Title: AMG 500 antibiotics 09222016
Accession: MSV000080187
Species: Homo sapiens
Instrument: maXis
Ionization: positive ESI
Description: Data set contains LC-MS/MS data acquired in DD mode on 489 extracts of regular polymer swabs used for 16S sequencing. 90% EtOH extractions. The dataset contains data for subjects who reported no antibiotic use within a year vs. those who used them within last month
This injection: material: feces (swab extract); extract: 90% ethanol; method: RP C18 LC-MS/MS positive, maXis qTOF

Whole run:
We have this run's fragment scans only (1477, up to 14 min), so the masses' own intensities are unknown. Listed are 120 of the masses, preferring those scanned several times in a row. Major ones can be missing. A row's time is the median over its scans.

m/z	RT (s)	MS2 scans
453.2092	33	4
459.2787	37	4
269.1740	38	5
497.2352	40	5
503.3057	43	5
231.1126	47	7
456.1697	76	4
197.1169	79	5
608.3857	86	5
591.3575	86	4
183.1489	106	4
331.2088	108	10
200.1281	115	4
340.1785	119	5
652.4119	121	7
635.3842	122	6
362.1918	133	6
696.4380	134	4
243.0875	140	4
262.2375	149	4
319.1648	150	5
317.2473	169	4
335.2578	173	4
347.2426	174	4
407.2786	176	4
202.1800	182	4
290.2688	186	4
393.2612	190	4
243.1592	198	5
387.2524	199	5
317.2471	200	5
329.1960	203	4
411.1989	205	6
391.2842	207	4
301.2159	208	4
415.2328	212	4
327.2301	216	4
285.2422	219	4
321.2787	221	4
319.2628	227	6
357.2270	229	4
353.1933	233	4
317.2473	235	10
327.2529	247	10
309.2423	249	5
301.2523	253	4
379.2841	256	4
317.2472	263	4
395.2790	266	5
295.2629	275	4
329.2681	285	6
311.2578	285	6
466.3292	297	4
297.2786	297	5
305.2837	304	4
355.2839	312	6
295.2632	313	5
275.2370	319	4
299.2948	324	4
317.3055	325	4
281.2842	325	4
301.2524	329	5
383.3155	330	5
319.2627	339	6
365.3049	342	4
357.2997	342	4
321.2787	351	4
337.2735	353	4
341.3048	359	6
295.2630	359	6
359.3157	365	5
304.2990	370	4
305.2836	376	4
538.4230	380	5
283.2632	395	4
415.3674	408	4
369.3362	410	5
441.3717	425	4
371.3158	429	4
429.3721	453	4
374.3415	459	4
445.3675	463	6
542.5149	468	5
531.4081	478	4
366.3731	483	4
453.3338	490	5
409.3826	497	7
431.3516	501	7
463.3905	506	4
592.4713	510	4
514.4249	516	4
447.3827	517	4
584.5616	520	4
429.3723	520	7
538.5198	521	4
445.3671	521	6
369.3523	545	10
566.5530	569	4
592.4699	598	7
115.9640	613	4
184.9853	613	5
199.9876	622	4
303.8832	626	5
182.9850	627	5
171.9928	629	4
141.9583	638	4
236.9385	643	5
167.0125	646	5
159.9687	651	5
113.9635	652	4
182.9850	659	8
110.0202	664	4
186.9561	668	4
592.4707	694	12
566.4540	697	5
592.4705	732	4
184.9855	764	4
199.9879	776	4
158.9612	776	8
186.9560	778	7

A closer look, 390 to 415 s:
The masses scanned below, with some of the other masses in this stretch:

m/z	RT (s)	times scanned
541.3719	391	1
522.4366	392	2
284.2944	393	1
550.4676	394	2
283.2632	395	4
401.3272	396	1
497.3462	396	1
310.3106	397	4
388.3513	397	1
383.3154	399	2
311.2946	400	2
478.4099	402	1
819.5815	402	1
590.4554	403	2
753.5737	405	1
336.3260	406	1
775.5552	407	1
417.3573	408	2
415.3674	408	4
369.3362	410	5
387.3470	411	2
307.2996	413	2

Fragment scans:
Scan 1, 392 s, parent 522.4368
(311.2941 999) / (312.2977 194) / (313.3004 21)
Composition C28H60NO7+; not identified further. Some main peaks are unassigned, so the spectrum may be mixed.

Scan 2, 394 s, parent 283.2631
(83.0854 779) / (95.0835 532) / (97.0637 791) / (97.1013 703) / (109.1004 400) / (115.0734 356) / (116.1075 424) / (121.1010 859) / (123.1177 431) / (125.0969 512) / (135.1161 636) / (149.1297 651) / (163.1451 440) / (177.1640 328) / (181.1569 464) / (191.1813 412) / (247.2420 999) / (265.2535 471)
Composition C18H35O2+; not identified further.

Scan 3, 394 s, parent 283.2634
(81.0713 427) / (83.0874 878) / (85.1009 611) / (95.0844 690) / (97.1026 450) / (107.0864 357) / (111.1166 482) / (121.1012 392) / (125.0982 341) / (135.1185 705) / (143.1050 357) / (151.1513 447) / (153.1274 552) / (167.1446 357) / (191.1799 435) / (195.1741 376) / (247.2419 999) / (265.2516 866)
Composition C18H35O2+; not identified further. A better scan would help confirm this.

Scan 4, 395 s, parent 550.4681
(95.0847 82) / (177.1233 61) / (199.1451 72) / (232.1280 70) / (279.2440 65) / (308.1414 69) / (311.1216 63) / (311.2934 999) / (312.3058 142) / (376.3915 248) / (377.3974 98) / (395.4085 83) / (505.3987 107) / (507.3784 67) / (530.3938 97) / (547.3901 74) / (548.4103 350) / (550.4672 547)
Composition C30H64NO7+; not identified further. A better scan would help confirm this. Some main peaks are unassigned, so the spectrum may be mixed.

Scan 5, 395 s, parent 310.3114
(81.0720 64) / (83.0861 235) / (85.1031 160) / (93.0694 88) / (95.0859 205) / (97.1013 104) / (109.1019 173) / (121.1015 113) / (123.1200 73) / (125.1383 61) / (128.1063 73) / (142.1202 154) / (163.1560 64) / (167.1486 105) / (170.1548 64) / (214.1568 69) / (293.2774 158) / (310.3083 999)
Best ion formula, uncertain: C20H40NO+.

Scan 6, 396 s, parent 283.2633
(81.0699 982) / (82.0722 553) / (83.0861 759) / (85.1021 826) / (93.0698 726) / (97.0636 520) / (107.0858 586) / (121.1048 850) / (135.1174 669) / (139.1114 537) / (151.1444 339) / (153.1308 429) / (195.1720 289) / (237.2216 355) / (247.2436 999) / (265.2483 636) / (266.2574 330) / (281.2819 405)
Composition C18H35O2+; not identified further.

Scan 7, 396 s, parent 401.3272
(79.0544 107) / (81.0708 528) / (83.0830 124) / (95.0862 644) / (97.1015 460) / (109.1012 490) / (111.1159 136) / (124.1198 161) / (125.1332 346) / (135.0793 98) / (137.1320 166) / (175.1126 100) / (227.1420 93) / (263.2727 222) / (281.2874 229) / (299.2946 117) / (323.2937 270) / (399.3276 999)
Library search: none. No formula scored well. Small ions: 137.1320 C10H17+, 111.1159 C8H15+, 109.1012 C8H13+, 97.1015 C7H13+, 95.0862 C7H11+, 79.0544 C6H7+.

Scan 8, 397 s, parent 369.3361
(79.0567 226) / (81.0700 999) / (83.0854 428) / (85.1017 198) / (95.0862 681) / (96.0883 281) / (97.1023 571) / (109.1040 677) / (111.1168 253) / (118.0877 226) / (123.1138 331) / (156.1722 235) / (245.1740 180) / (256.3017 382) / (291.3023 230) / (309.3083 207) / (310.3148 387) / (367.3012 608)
Composition C23H45O3+; not identified further.

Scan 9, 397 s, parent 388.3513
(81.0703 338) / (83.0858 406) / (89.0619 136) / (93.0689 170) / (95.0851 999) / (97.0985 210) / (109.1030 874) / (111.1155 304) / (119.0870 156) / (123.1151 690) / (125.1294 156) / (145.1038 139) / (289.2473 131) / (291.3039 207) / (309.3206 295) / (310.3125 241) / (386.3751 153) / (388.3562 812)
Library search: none. No formula scored well. Small ions: 95.0851 C7H11+, 93.0689 C7H9+, 83.0858 C6H11+, 81.0703 C6H9+.

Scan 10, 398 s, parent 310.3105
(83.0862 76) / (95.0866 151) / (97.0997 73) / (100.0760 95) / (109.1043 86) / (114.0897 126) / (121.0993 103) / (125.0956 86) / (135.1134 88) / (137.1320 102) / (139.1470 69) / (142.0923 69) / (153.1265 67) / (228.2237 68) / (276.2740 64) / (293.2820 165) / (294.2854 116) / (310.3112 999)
A weak lead: FA 20:1 amide, C20H39NO, [M+H]+.

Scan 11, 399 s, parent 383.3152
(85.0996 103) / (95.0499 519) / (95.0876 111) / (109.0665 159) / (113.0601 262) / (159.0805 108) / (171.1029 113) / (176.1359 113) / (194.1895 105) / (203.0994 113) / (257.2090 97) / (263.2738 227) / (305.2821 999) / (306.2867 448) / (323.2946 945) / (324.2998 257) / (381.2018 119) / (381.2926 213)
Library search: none. Ranked ion formulas (unconfirmed): C23H43O4+ 0.67. If right, neutral C23H42O4, [M+H]+. Under C23H43O4+: peaks explained: 323.2946 C21H39O2+, 305.2821 C21H37O+, 263.2738 C19H35+, 159.0805 C11H11O+, 113.0601 C6H9O2+, 95.0499 C6H7O+. Neutral losses: C2H4O2 to 323.2946.

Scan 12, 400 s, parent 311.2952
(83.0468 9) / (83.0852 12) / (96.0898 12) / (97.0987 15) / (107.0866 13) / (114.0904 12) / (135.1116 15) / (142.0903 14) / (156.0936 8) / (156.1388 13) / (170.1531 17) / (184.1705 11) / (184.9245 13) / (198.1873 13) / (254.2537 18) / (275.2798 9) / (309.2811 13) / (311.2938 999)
Ion C20H39O2+, likely [M+H]+ of C20H38O2; structure open.

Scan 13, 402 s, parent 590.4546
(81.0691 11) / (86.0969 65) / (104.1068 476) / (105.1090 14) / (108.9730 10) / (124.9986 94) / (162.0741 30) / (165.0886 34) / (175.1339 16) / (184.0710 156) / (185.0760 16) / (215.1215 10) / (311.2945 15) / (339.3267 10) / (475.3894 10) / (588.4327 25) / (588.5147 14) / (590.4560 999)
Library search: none. No formula scored well. Small ions: 104.1068 C5H14NO+, 86.0969 C5H12N+.

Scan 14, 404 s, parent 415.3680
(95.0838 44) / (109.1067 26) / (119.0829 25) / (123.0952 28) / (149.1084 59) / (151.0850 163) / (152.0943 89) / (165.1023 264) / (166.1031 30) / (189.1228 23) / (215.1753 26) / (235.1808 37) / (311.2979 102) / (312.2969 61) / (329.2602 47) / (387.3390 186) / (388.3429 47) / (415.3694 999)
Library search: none. No formula scored well. Small ions: 165.1023 C9H13N2O+.

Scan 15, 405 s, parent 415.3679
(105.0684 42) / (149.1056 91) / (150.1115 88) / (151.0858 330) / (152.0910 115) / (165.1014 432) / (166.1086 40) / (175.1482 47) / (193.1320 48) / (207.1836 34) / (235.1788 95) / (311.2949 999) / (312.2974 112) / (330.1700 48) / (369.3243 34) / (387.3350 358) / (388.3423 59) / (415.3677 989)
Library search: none. No formula scored well. Neutral losses: C2H4 to 387.3350. Small ions: 150.1115 C6H16NO3+.

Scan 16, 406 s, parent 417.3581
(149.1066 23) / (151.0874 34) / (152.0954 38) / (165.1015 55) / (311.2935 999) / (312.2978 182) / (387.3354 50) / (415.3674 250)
Ion C24H49O5+, likely [M+H]+ of C24H48O5; structure open. A better scan would help confirm this. (p = 0.77).
Peak assignments:
  311.2935: C20H39O2+

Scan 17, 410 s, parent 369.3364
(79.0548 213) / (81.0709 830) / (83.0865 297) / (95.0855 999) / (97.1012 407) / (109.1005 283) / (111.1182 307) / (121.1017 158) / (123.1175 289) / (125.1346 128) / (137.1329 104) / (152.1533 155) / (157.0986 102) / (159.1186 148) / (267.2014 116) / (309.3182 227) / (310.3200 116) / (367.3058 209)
Composition C23H45O3+; not identified further.

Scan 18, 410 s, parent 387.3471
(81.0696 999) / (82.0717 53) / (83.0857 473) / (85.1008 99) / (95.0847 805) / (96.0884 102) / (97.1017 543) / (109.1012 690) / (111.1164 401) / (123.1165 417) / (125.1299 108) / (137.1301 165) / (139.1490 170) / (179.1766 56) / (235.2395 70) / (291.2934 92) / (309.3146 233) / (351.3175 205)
Composition C23H47O4+; not identified further. (p = 1.00). Class: Fatty Acyls.
Peak assignments:
  309.3146: C21H41O+ (C2H6O3 lost)
  123.1165: C9H15+
  111.1164: C8H15+
  109.1012: C8H13+
  97.1017: C7H13+
  95.0847: C7H11+
  85.1008: C6H13+
  83.0857: C6H11+
  81.0696: C6H9+

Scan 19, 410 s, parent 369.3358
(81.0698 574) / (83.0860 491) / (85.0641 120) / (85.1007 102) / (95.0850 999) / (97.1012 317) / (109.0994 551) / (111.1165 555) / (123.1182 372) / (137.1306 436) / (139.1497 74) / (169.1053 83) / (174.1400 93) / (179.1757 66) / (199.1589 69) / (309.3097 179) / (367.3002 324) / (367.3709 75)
Composition C23H45O3+; not identified further. (p = 1.00).
Peak assignments:
  111.1165: C8H15+
  97.1012: C7H13+
  95.0850: C7H11+
  85.1007: C6H13+
  85.0641: C5H9O+
  83.0860: C6H11+
  81.0698: C6H9+

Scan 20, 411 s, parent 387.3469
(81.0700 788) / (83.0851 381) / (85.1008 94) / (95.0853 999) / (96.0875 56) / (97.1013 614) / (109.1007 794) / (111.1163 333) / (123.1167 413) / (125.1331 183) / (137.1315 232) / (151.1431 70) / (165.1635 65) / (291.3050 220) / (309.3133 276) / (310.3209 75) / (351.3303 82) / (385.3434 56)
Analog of 2,4-dihydroxyheptadecyl acetate (CCCCCCCCCCCCCC(O)CC(O)COC(C)=O); mass difference +56.0626, +C4H8. Likely C23H46O4, observed as [M+H]+. Most simply C4H8 more (longer chain), position undetermined. The scaffold is a hypothesis.
Peak assignments:
  309.3133: C21H41O+ (C2H6O3 lost)
  291.3050: C21H39+
  165.1635: C12H21+
  137.1315: C10H17+
  125.1331: C9H17+
  123.1167: C9H15+
  111.1163: C8H15+
  109.1007: C8H13+
  97.1013: C7H13+
  95.0853: C7H11+
  83.0851: C6H11+
  81.0700: C6H9+

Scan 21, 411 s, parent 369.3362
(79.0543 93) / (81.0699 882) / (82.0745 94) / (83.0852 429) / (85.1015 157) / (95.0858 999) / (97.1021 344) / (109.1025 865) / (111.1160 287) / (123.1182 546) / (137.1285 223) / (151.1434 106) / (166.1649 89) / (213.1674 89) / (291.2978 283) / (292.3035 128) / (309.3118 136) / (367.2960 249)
Comes out with scan 20, and the two masses fit one molecule, C23H46O4, as [M+H]+ there and [M+H-H2O]+ here. The ion is then C23H45O3+.

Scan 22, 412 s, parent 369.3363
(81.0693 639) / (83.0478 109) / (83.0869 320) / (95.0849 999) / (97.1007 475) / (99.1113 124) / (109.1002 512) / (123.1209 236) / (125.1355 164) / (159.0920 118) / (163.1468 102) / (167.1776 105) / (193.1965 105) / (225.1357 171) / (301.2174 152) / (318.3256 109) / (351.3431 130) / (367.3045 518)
Elutes with scan 20, and the two masses fit one molecule, C23H46O4, as [M+H]+ there and [M+H-H2O]+ here. The ion is then C23H45O3+.
Peak assignments:
  109.1002: C8H13+
  97.1007: C7H13+
  95.0849: C7H11+
  81.0693: C6H9+

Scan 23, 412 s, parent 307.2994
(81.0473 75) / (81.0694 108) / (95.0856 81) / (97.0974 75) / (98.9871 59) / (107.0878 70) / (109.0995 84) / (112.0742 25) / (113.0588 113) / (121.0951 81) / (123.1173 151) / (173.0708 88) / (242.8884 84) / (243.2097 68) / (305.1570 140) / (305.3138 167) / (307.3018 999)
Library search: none. No formula scored well. Small ions: 123.1173 C9H15+, 95.0856 C7H11+, 81.0694 C6H9+.

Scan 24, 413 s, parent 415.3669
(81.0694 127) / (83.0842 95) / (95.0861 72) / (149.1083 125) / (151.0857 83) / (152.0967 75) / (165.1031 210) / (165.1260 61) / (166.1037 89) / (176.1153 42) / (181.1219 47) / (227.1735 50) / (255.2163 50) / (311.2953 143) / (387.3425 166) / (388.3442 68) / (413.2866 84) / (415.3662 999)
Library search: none. No formula scored well. Small ions: 95.0861 C7H11+, 81.0694 C6H9+.

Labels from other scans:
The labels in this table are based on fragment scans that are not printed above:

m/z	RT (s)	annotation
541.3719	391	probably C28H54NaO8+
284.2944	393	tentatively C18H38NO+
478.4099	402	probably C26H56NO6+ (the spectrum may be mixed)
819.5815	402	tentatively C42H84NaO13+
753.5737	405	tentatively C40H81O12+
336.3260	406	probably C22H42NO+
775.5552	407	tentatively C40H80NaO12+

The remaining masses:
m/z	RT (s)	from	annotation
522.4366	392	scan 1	probably C28H60NO7+ (the spectrum may be mixed)
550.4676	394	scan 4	probably C30H64NO7+ (the spectrum may be mixed)
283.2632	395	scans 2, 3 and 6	probably C18H35O2+
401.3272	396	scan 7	unknown
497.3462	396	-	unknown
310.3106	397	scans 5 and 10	tentatively FA 20:1 amide, C20H39NO [M+H]+
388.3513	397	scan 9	unknown
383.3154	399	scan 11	unknown
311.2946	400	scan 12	probably C20H38O2 [M+H]+
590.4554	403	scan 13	unknown
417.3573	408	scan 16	probably C24H48O5 [M+H]+
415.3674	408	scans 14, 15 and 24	unknown
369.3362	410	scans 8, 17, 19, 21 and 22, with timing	probably [M+H-H2O]+ of the molecule that gives 387.3470 (C23H46O4)
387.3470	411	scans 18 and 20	probably C23H46O4 [M+H]+
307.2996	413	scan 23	unknown

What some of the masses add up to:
- At 411 s, 2 masses probably come from one molecule, C23H46O4: 387.3470 [M+H]+ and 369.3362 [M+H-H2O]+.